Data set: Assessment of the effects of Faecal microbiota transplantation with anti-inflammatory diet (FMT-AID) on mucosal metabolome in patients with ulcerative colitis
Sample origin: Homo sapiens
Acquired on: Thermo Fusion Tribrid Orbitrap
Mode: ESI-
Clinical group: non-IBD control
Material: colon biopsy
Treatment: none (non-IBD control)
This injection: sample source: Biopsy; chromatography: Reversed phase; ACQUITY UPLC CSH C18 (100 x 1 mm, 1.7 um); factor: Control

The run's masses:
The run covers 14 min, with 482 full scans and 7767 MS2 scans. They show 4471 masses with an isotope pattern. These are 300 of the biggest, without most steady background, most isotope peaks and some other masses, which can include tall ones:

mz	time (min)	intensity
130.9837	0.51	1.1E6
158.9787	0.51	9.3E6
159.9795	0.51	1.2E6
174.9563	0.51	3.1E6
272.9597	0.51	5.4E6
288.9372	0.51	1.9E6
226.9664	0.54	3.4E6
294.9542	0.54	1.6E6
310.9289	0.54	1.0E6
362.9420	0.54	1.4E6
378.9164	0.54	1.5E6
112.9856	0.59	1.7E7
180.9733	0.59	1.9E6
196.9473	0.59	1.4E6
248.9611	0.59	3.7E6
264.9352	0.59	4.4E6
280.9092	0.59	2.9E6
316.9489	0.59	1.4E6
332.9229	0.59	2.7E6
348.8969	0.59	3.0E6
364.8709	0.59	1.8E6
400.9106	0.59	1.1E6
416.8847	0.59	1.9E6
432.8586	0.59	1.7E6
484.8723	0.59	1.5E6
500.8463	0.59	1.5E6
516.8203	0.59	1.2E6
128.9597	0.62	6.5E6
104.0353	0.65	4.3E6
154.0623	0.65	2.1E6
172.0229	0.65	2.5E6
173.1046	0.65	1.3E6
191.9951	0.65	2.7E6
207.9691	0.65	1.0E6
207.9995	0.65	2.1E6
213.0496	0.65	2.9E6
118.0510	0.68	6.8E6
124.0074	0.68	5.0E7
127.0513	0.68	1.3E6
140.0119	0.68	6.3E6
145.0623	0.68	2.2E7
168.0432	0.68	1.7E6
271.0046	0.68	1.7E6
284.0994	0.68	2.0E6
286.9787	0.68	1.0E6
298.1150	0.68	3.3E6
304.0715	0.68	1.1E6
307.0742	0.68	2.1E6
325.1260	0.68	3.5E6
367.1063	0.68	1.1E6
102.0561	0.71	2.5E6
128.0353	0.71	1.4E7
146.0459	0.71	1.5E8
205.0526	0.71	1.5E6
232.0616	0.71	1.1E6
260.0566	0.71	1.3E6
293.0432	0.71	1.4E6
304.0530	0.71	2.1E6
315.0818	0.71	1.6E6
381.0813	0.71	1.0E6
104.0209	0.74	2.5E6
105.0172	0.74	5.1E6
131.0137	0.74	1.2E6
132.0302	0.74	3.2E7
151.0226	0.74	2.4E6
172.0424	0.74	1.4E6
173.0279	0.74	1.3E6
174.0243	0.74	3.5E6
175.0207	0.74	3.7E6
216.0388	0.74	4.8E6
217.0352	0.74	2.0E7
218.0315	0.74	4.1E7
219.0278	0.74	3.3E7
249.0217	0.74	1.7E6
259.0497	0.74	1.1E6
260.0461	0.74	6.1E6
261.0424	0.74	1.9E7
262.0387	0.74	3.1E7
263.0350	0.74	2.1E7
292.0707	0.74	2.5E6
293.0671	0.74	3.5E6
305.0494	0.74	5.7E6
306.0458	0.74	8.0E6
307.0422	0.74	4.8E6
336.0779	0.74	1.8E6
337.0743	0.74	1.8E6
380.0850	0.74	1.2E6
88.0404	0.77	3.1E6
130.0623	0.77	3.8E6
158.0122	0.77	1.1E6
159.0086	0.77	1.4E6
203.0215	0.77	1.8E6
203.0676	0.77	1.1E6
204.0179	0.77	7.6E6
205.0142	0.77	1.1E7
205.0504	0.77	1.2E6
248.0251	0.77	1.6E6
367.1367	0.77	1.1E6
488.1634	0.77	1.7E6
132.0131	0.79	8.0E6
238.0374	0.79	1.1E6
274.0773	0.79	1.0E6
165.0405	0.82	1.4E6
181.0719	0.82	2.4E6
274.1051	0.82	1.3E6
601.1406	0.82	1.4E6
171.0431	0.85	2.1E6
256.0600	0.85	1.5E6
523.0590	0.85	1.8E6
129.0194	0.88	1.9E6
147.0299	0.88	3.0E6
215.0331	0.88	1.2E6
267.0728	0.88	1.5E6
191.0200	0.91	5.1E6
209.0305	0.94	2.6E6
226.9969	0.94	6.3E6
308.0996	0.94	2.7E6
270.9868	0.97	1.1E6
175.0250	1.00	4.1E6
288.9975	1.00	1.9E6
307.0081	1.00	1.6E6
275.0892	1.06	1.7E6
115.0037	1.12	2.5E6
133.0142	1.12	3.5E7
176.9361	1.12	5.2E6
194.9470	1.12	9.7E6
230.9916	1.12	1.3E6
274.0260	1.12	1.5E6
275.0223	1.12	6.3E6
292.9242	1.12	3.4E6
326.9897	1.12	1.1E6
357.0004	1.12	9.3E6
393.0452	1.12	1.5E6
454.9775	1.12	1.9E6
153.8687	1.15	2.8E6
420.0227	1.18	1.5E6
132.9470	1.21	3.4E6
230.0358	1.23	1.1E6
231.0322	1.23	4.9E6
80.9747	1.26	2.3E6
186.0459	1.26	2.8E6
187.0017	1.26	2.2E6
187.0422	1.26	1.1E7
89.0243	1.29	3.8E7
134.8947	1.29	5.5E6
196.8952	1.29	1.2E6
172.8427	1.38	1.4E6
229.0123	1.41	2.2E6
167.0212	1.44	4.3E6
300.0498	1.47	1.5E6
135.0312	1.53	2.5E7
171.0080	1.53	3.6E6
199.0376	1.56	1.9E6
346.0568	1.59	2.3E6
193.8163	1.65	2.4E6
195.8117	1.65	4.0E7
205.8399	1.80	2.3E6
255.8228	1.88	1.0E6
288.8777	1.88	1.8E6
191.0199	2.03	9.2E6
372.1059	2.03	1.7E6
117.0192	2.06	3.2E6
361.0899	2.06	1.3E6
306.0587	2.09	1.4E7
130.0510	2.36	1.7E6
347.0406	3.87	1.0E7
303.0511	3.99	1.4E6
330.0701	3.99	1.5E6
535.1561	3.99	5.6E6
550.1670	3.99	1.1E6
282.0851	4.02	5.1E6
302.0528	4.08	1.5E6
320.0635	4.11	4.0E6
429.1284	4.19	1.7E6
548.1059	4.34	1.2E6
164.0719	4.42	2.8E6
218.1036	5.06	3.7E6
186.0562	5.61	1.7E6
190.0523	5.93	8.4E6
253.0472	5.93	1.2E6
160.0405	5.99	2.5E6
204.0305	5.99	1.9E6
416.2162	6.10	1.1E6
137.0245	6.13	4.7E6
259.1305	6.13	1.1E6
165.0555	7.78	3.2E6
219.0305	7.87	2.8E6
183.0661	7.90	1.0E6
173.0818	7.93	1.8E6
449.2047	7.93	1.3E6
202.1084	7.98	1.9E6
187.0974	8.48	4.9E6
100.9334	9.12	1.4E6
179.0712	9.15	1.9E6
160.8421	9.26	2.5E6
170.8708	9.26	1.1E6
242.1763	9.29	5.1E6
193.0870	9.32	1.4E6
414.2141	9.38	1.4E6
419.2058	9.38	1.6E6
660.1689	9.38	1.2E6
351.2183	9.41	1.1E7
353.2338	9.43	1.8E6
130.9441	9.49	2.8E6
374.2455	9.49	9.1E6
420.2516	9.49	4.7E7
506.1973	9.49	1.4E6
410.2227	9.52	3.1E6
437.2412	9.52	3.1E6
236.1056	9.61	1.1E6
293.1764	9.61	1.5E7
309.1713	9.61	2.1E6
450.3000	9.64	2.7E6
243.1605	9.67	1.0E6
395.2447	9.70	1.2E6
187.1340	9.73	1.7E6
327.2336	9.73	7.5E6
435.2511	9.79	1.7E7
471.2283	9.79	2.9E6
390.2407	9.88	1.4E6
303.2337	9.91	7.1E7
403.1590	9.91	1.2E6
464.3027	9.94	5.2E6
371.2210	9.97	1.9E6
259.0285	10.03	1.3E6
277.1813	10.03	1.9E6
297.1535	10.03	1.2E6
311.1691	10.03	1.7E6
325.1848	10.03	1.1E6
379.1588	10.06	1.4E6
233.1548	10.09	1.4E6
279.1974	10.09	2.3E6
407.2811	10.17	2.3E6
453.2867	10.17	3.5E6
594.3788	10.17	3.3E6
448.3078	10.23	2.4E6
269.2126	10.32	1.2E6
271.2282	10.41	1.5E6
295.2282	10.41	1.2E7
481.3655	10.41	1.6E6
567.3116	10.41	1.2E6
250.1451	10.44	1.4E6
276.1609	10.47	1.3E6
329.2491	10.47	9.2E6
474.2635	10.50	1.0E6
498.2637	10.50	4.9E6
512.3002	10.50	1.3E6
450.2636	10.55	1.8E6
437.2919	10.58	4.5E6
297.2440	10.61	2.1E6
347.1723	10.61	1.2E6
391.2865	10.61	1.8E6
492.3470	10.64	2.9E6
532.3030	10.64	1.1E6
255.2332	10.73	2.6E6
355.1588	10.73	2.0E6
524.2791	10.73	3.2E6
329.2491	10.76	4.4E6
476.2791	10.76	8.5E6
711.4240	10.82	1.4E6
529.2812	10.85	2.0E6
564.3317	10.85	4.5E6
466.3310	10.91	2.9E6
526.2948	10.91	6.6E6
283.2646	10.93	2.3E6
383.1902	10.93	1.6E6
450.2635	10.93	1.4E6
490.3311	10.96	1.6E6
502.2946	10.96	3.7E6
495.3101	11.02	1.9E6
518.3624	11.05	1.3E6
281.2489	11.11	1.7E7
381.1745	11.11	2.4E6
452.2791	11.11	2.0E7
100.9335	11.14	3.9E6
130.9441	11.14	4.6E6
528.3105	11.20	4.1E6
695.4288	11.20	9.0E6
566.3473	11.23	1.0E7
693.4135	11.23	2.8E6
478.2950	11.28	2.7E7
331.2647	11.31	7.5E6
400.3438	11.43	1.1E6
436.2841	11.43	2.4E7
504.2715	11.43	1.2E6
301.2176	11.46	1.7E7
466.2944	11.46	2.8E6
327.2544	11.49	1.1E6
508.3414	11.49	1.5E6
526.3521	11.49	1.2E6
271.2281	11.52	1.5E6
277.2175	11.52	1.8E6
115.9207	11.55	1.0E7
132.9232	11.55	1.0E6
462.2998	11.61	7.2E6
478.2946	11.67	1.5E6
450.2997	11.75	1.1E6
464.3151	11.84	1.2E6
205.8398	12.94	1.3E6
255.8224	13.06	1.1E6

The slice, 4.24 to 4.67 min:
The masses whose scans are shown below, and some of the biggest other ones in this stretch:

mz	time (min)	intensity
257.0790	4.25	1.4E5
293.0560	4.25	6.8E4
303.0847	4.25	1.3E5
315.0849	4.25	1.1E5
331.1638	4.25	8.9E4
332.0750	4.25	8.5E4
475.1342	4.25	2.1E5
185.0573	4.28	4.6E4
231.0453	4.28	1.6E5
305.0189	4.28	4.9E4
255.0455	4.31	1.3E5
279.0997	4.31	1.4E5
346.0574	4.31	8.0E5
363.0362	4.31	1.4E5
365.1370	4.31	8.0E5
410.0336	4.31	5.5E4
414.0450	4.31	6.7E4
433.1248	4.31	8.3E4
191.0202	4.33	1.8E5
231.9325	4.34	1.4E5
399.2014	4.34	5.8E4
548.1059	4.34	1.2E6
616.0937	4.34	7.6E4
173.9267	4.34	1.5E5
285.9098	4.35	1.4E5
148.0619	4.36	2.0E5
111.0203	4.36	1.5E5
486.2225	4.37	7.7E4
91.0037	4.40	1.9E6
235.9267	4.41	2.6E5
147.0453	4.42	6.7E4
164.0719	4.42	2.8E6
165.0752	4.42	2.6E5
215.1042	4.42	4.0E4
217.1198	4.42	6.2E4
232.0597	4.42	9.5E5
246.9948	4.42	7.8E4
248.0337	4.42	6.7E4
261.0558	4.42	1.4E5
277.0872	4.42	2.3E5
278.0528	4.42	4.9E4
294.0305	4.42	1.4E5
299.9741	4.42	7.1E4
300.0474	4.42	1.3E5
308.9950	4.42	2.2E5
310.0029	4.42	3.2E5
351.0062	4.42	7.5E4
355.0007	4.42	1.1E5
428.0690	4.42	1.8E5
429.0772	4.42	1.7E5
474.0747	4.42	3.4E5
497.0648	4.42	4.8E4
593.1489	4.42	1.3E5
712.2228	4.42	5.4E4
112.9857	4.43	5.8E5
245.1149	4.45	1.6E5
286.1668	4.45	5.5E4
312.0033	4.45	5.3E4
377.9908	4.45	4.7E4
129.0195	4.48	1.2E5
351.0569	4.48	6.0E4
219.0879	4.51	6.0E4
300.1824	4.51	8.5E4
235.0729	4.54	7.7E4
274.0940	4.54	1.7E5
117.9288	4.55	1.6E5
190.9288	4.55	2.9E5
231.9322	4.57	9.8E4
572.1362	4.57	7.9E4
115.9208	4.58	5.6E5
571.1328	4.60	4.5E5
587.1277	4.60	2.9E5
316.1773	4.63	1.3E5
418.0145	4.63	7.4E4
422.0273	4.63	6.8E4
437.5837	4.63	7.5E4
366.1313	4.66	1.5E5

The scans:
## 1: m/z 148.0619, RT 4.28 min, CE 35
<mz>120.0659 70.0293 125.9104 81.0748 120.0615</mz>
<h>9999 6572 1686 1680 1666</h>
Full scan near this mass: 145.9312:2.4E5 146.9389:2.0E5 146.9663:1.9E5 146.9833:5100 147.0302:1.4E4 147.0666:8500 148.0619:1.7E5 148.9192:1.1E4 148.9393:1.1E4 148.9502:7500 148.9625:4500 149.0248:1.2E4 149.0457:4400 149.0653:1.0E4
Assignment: C5H10NO4-; most likely C5H11NO4 as [M-H]-. No structure assigned. A better scan would help confirm this. (p = 0.92).
Peaks:
  70.0293: C3H4NO-
  120.0659: C4H10NO3-
Ranked candidates for C5H11NO4 [M-H]-:
  N-[1,3-dihydroxy-2-(hydroxymethyl)propan-2-yl]formamide, O=CNC(CO)(CO)CO: 44%
  N-(2,3,4-trihydroxybutyl)formamide, O=CNCC(O)C(O)CO: 4%
  N-(1,3,4-trihydroxybutan-2-yl)formamide, O=CNC(CO)C(O)CO: 3%
  something else: 49%

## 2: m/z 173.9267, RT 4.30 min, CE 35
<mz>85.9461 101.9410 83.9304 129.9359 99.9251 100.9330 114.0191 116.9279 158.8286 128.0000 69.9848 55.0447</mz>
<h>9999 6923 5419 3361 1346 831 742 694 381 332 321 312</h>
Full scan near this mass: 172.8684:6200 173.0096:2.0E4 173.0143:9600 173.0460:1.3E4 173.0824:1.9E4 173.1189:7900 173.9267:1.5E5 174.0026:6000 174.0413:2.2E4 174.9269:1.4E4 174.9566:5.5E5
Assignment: Reads as inorganic or metal-containing ion. (p = 0.80)

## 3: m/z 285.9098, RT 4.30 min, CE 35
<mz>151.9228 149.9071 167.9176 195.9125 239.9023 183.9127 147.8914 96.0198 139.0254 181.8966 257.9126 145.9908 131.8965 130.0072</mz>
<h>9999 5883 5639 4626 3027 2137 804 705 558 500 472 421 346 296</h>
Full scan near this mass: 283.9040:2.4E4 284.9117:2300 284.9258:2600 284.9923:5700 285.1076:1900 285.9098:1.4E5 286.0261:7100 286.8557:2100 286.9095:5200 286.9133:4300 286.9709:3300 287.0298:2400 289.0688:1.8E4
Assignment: Reads as inorganic or metal-containing ion. (p = 0.80)

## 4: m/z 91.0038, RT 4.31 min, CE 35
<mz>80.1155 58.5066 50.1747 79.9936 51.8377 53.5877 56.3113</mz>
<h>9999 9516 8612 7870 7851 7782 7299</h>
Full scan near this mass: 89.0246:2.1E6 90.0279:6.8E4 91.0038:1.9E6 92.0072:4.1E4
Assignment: Reads as inorganic or metal-containing ion. A better scan would help confirm this. (p = 0.70)

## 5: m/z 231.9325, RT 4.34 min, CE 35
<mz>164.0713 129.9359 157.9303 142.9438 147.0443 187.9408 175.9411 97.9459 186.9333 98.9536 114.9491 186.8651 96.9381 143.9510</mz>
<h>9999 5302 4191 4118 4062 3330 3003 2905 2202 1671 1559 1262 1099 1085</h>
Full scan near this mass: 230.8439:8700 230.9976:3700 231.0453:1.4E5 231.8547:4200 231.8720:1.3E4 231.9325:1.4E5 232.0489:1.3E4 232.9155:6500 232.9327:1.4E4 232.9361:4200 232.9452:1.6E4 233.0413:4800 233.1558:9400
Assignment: Reads as inorganic or metal-containing ion. A better scan would help confirm this. (p = 0.78)

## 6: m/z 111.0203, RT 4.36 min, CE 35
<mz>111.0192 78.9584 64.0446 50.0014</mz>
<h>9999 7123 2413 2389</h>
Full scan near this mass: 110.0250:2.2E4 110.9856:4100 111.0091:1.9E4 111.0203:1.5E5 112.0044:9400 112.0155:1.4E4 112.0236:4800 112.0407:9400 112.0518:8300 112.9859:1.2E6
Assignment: Ion formula probably C4H3N2O2-. Some main peaks are unassigned, so the spectrum may be mixed.

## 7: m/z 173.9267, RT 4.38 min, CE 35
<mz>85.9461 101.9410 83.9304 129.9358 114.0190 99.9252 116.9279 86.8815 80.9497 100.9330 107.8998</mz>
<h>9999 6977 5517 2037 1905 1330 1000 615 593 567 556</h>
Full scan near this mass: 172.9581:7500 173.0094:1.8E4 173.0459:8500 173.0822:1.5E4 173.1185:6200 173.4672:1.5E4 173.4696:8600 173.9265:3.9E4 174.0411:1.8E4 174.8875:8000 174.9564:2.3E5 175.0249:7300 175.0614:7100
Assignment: Reads as inorganic or metal-containing ion. (p = 0.80) The spectrum may be mixed.

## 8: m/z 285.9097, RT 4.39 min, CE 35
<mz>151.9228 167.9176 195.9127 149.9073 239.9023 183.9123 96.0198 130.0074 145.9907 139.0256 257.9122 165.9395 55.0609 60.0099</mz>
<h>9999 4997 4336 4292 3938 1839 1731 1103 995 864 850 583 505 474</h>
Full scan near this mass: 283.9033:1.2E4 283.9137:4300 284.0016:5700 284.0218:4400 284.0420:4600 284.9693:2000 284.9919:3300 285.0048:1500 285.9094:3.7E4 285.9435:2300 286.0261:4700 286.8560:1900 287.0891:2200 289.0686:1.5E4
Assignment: Reads as inorganic or metal-containing ion. (p = 0.80)

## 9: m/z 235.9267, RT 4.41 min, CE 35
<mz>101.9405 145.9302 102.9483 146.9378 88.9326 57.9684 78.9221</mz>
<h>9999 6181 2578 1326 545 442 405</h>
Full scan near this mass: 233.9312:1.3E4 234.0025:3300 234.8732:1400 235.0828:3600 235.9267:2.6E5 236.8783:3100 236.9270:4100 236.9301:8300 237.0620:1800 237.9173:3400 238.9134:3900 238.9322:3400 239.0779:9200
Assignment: Reads as inorganic or metal-containing ion. (p = 0.80)

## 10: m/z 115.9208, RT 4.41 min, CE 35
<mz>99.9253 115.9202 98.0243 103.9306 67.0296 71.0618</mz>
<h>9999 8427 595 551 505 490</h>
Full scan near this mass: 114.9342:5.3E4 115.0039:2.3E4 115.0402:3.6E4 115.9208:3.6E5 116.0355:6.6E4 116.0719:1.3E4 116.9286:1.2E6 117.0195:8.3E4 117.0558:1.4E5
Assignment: Reads as inorganic or metal-containing ion. (p = 0.65)

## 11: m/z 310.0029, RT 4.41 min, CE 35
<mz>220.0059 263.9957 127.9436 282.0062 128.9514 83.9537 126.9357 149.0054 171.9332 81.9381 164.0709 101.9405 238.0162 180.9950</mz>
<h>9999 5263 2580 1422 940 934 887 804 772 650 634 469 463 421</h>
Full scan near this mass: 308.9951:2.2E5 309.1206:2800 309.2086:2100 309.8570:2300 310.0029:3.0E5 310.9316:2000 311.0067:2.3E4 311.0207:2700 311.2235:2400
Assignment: Formula candidates: C12H8NO7S-, score 0.29. Losses from the precursor: CO to 282.0062, CH2O2 to 263.9957.

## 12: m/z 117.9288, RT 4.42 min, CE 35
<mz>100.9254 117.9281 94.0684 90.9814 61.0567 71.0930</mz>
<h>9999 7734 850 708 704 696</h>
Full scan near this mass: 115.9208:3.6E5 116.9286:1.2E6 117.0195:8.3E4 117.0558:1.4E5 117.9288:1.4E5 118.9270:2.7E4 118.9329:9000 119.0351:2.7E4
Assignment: Reads as inorganic or metal-containing ion. (p = 0.65)

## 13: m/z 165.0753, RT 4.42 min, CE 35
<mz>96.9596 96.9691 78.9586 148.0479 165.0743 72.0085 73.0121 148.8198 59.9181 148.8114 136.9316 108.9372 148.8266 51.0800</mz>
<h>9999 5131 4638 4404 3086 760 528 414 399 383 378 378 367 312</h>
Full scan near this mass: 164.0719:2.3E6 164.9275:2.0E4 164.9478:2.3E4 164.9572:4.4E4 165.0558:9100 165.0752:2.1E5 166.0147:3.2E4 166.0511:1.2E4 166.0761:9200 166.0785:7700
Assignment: Ion formula probably C9H10NO2-. What was isolated is the M+1 isotope of that ion.

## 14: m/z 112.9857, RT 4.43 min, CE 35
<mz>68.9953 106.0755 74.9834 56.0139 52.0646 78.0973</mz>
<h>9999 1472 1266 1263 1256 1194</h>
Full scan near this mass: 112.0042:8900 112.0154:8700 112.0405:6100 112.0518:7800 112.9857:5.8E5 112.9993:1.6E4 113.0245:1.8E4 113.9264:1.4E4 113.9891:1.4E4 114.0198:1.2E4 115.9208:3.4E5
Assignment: Tentatively Trifluoroacetic acid, O=C(O)C(F)(F)F (C2HF3O2, [M-H]-). (p = 0.53). Likely class: Carboxylic acids and derivatives.
Peaks:
  68.9953: CF3-
Ranked candidates for C2HF3O2 [M-H]-:
  Trifluoroacetic acid, O=C(O)C(F)(F)F: 53%
  2,2-difluoro-2-hydroxyacetyl fluoride, O=C(F)C(O)(F)F: 11%
  3,3,4-trifluorodioxetane, FC1OOC1(F)F: 6%
  something else: 30%

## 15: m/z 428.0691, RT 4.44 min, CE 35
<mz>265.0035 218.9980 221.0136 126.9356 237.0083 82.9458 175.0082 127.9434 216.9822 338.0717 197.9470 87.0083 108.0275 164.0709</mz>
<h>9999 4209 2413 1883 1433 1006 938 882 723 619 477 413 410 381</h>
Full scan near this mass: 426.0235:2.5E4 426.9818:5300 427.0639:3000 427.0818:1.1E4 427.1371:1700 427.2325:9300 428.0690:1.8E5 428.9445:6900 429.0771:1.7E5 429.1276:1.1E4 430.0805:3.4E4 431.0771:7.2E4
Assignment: Unknown.

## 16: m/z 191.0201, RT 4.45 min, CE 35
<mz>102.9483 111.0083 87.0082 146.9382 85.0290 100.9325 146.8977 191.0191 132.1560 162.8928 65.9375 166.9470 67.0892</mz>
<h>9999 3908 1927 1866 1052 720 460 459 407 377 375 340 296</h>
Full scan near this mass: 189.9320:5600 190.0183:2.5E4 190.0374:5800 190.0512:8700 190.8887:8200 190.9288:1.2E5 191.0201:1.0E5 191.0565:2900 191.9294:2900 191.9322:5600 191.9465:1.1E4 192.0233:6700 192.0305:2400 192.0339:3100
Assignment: Ion formula C6H7O7-; adduct and structure open. Some main peaks are unassigned, so the spectrum may be mixed. The spectrum may be mixed.

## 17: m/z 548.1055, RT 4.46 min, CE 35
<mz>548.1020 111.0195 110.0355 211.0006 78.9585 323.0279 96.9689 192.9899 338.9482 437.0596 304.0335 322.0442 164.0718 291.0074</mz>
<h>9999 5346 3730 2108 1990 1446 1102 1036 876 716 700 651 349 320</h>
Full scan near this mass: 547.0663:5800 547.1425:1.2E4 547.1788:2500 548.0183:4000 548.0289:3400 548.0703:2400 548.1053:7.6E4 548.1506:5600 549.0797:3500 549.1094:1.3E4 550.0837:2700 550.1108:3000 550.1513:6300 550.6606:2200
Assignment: [M-H]- of C18H24N5O13P; a weak lead is Nc1ccn(C2OC(CO)C(OP(=O)(O)OCC3OC(n4ccc(=O)[nH]c4=O)C(O)C3O)C2O)c(=O)n1 or something close to it. (p = 0.52). Likely class: Pyrimidine nucleotides.
Peaks:
  78.9585: O3P-
  96.9689: H2O4P-
  110.0355: C4H4N3O-
  111.0195: C4H3N2O2-
  192.9899: C5H6O6P-
  338.9482: C7H4N2O12P-
  437.0596: C17H16N3O9P-•
  548.1020: C18H23N5O13P- (precursor)
Ranked candidates for C18H24N5O13P [M-H]-:
  Nc1ccn(C2OC(CO)C(OP(=O)(O)OCC3OC(n4ccc(=O)[nH]c4=O)C(O)C3O)C2O)c(=O)n1: 41%
  Nc1ccn(C2OC(COP(=O)(O)OC3C(CO)OC(n4ccc(=O)[nH]c4=O)C3O)C(O)C2O)c(=O)n1: 28%
  something else: 31%

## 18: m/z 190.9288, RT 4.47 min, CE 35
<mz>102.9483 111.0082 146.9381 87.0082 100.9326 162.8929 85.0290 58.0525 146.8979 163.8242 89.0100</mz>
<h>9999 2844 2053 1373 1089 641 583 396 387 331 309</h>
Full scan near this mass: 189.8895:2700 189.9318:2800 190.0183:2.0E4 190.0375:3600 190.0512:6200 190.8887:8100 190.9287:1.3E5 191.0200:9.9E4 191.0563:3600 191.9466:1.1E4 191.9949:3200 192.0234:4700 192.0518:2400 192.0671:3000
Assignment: Reads as inorganic or metal-containing ion. (p = 0.80)

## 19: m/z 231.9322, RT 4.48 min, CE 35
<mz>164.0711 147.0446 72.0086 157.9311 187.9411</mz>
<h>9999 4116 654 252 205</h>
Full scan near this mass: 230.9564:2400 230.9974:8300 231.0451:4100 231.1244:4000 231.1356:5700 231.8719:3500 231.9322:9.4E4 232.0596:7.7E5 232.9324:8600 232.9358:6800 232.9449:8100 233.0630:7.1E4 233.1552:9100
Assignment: Reads as inorganic or metal-containing ion. A better scan would help confirm this. (p = 0.78) The spectrum may be mixed.

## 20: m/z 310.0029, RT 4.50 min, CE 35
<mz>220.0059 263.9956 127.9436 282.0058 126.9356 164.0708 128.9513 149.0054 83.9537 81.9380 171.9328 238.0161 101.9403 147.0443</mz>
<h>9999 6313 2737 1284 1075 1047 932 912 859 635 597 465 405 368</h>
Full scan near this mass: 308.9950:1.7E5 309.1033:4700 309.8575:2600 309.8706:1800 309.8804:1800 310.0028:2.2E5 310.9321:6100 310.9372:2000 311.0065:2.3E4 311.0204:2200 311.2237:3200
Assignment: Losses from the precursor: CO to 282.0058, CH2O2 to 263.9956.

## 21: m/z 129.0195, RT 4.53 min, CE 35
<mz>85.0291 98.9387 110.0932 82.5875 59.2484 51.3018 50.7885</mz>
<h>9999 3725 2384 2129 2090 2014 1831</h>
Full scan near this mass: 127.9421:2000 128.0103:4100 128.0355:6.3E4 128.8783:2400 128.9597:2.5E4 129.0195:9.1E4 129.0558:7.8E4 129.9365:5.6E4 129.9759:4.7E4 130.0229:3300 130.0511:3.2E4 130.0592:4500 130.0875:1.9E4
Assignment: Ion formula C5H5O4-; adduct and structure open. Some main peaks are unassigned, so the spectrum may be mixed. The spectrum may be mixed.

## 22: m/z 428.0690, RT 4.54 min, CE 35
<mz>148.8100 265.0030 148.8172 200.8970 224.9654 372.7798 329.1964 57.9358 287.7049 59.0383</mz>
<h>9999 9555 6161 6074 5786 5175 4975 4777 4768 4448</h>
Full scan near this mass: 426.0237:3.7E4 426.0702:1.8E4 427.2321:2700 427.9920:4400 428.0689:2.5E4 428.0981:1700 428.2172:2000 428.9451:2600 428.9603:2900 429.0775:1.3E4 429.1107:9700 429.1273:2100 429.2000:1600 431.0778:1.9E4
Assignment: Reads as inorganic or metal-containing ion. (p = 0.65)

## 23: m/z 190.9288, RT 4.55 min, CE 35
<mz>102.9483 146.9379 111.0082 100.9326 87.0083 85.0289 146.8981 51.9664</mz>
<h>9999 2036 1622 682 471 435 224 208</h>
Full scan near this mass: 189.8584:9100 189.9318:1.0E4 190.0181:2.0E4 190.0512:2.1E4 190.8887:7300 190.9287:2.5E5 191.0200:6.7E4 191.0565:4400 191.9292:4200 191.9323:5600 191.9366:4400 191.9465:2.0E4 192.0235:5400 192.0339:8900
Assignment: Reads as inorganic or metal-containing ion. (p = 0.80)

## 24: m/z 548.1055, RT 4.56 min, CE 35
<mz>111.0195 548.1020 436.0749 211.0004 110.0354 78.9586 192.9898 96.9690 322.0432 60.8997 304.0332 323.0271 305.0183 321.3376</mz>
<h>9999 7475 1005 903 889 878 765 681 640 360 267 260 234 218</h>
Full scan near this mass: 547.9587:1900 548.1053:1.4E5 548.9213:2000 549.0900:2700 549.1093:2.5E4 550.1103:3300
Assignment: [M-H]- of C18H24N5O13P; a weak lead is Nc1ccn(C2OC(COP(=O)(O)OC3C(CO)OC(n4ccc(=O)[nH]c4=O)C3O)C(O)C2O)c(=O)n1 or something close to it. (p = 0.52). Likely class: Pyrimidine nucleotides.
Peaks:
  78.9586: O3P-
  96.9690: H2O4P-
  110.0354: C4H4N3O-
  111.0195: C4H3N2O2-
  192.9898: C5H6O6P-
  211.0004: C5H8O7P-
  322.0432: C9H13N3O8P-
  436.0749: C14H19N3O11P-
  548.1020: C18H23N5O13P- (precursor)
Ranked candidates for C18H24N5O13P [M-H]-:
  Nc1ccn(C2OC(COP(=O)(O)OC3C(CO)OC(n4ccc(=O)[nH]c4=O)C3O)C(O)C2O)c(=O)n1: 34%
  Nc1ccn(C2OC(CO)C(OP(=O)(O)OCC3OC(n4ccc(=O)[nH]c4=O)C(O)C3O)C2O)c(=O)n1: 34%
  Nc1ccn(C2OC(COP(=O)(O)OC3C(O)C(CO)OC3n3ccc(=O)[nH]c3=O)C(O)C2O)c(=O)n1: 3%
  something else: 29%

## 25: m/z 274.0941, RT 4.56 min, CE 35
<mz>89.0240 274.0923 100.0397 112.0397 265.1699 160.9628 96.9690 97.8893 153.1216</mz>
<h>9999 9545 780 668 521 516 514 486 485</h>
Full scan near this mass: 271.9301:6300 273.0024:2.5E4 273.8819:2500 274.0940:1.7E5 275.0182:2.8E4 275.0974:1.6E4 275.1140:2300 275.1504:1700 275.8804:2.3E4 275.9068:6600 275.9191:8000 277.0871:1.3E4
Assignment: C11H16NO7-; most likely C11H17NO7 as [M-H]-. No structure assigned. (p = 0.93).
Peaks:
  89.0240: C3H5O3-
  100.0397: C4H6NO2-
  112.0397: C5H6NO2-
  274.0923: C11H16NO7- (precursor)
Ranked candidates for C11H17NO7 [M-H]-:
  CC(O)=NC1C2OCC(O2)C(O)C1OC(C)C(=O)O: 43%
  CC(=O)NC1C2COC(O2)C(O)C1OC(C)C(=O)O: 6%
  something else: 51%

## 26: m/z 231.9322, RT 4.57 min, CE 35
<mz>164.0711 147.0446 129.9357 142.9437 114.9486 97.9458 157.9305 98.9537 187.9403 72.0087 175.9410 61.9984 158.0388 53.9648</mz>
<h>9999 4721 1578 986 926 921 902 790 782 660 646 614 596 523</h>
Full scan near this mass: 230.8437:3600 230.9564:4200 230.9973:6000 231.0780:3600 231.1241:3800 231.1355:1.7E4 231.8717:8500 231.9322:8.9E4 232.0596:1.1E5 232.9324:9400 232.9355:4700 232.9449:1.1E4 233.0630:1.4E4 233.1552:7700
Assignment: Reads as inorganic or metal-containing ion. A better scan would help confirm this. (p = 0.78) The spectrum may be mixed.

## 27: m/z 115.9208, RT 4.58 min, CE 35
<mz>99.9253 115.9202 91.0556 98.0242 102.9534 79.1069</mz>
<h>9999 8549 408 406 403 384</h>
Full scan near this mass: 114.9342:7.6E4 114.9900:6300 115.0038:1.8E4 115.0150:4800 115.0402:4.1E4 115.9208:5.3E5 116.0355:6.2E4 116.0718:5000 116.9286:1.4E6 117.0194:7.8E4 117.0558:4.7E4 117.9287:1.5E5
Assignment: Reads as inorganic or metal-containing ion. (p = 0.65)

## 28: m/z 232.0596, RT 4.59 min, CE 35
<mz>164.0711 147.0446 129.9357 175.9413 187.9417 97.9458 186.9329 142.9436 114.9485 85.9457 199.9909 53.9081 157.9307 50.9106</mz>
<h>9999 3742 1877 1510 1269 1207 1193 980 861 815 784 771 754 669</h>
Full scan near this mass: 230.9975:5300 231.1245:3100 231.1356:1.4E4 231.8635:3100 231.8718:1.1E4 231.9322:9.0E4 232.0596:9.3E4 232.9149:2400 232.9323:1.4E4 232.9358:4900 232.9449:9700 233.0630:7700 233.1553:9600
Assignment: Likely Phenylalanine, NC(Cc1ccccc1)C(=O)O (C9H11NO2, [M-H+HCOONa]-). This ion alone may not settle the call. (p = 0.89) The spectrum may be mixed.
Peaks:
  147.0446: C9H7O2-
  164.0711: C9H10NO2-

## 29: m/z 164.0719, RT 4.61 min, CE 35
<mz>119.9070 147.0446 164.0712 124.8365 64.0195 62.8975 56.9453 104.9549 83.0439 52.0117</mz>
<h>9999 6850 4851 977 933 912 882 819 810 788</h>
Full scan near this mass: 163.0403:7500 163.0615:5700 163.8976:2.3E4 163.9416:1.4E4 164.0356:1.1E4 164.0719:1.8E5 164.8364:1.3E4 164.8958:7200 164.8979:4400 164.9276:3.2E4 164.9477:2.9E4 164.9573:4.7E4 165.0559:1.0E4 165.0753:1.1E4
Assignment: Elutes with scan 28, and together they fit one molecule, C9H11NO2, as [M-H+HCOONa]- there and [M-H]- here. So this ion is probably C9H10NO2-.

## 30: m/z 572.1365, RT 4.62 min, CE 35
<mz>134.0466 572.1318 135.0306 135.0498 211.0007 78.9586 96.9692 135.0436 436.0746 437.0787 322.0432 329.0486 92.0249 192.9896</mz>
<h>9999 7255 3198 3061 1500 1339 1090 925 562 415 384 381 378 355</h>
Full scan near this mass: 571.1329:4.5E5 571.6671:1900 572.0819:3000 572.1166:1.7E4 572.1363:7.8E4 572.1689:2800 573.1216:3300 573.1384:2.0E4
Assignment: [M-H]- of C19H25N8O11P; a weak lead is Nc1ccn(C2OC(COP(=O)(O)OC3C(CO)OC(n4cnc5c(N)ncnc54)C3O)C(O)C2O)c(=O)n1 or something close to it. What was isolated is the M+1 isotope of that ion. (p = 0.52)

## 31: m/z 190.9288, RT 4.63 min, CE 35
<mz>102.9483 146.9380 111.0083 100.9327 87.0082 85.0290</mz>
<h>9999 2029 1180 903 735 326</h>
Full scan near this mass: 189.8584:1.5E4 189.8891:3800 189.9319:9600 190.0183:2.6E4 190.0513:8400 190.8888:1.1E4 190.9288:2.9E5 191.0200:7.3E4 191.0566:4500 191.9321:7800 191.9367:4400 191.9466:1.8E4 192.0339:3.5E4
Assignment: Reads as inorganic or metal-containing ion. (p = 0.80)

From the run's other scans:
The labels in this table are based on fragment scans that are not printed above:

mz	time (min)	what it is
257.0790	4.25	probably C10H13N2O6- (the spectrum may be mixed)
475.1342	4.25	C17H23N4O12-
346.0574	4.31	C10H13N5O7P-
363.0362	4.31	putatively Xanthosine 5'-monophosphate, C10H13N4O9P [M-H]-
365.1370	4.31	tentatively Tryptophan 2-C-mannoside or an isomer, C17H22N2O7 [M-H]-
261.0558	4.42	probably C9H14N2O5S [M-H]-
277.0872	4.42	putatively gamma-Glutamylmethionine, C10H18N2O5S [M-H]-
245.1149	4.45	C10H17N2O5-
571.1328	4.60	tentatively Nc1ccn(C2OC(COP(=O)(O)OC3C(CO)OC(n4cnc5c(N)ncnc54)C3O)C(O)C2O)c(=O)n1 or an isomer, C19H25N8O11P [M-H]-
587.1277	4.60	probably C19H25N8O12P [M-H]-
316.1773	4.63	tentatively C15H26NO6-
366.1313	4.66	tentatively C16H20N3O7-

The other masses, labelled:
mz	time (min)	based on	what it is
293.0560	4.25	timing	probably [M+Cl]- of the molecule that gives 257.0790 (C10H14N2O6)
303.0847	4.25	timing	probably [M+HCOO]- of the molecule that gives 257.0790 (C10H14N2O6)
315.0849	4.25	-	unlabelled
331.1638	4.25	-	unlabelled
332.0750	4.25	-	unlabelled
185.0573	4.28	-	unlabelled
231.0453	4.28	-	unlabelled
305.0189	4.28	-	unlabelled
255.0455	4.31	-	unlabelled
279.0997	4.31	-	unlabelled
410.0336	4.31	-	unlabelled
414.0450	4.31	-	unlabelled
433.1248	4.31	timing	probably [M-H+HCOONa]- of the molecule that gives 365.1370 (tentatively Tryptophan 2-C-mannoside or an isomer)
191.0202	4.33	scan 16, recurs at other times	probably C6H7O7- (the spectrum may be mixed) (perhaps background, or a peak's tail)
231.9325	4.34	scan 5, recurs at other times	probably an inorganic or metal-containing ion (perhaps background, or a peak's tail)
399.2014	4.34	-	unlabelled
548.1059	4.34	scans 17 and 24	tentatively Nc1ccn(C2OC(CO)C(OP(=O)(O)OCC3OC(n4ccc(=O)[nH]c4=O)C(O)C3O)C2O)c(=O)n1 or an isomer, C18H24N5O13P [M-H]-
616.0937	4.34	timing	probably [M-H+HCOONa]- of the molecule that gives 548.1059 (C18H24N5O13P)
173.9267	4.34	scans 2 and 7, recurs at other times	probably an inorganic or metal-containing ion (perhaps background, or a peak's tail)
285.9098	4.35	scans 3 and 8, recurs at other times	probably an inorganic or metal-containing ion (perhaps background, or a peak's tail)
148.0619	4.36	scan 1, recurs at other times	probably C5H11NO4 [M-H]- (perhaps background, or a peak's tail)
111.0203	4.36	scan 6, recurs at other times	tentatively C4H3N2O2- (the spectrum may be mixed) (perhaps background, or a peak's tail)
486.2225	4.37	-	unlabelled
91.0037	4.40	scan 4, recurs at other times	probably an inorganic or metal-containing ion (perhaps background, or a peak's tail)
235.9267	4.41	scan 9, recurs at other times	probably an inorganic or metal-containing ion (perhaps background, or a peak's tail)
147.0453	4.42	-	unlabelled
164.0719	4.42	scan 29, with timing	probably [M-H]- of the molecule that gives 232.0597 (likely Phenylalanine)
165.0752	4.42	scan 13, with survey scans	probably an isotope peak of 164.0719
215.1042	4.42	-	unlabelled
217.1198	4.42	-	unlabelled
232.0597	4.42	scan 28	likely Phenylalanine, C9H11NO2 [M-H+HCOONa]- (the spectrum may be mixed)
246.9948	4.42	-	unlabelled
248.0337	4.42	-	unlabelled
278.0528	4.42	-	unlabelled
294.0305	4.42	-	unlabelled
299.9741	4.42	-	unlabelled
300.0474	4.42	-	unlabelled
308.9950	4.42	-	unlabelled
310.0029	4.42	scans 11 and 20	unlabelled
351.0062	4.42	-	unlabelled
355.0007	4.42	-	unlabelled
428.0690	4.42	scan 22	probably an inorganic or metal-containing ion
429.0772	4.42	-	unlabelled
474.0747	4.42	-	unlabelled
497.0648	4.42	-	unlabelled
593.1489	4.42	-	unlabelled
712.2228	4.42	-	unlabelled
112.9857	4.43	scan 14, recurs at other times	tentatively Trifluoroacetic acid, C2HF3O2 [M-H]-, usually a lab contaminant (perhaps background, or a peak's tail)
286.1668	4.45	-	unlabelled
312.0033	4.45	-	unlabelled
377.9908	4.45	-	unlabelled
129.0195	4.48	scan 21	probably C5H5O4- (the spectrum may be mixed)
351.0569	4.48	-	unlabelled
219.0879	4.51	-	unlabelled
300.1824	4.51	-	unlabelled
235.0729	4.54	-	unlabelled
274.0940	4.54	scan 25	probably C11H17NO7 [M-H]-
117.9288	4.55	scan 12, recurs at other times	probably an inorganic or metal-containing ion (perhaps background, or a peak's tail)
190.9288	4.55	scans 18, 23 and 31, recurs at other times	probably an inorganic or metal-containing ion (perhaps background, or a peak's tail)
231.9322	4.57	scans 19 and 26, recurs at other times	probably an inorganic or metal-containing ion (perhaps background, or a peak's tail)
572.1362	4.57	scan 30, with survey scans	probably an isotope peak of 571.1328
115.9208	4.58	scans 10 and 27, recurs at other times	probably an inorganic or metal-containing ion (perhaps background, or a peak's tail)
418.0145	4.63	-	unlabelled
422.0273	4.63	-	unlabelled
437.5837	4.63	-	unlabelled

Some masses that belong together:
- At 4.25 min, 3 masses probably come from one molecule, C10H14N2O6: 257.0790 [M-H]-, 303.0847 [M+HCOO]- and 293.0560 [M+Cl]-.
- At 4.31 min, 2 masses probably come from one molecule, tentatively Tryptophan 2-C-mannoside or an isomer (C17H22N2O7): 365.1370 [M-H]- and 433.1248 [M-H+HCOONa]-.
- At 4.34 min, 2 masses probably come from one molecule, tentatively Nc1ccn(C2OC(CO)C(OP(=O)(O)OCC3OC(n4ccc(=O)[nH]c4=O)C(O)C3O)C2O)c(=O)n1 or an isomer (C18H24N5O13P): 548.1059 [M-H]- and 616.0937 [M-H+HCOONa]-.
- At 4.42 min, 2 masses probably come from one molecule, likely Phenylalanine (C9H11NO2): 232.0597 [M-H+HCOONa]- and 164.0719 [M-H]-.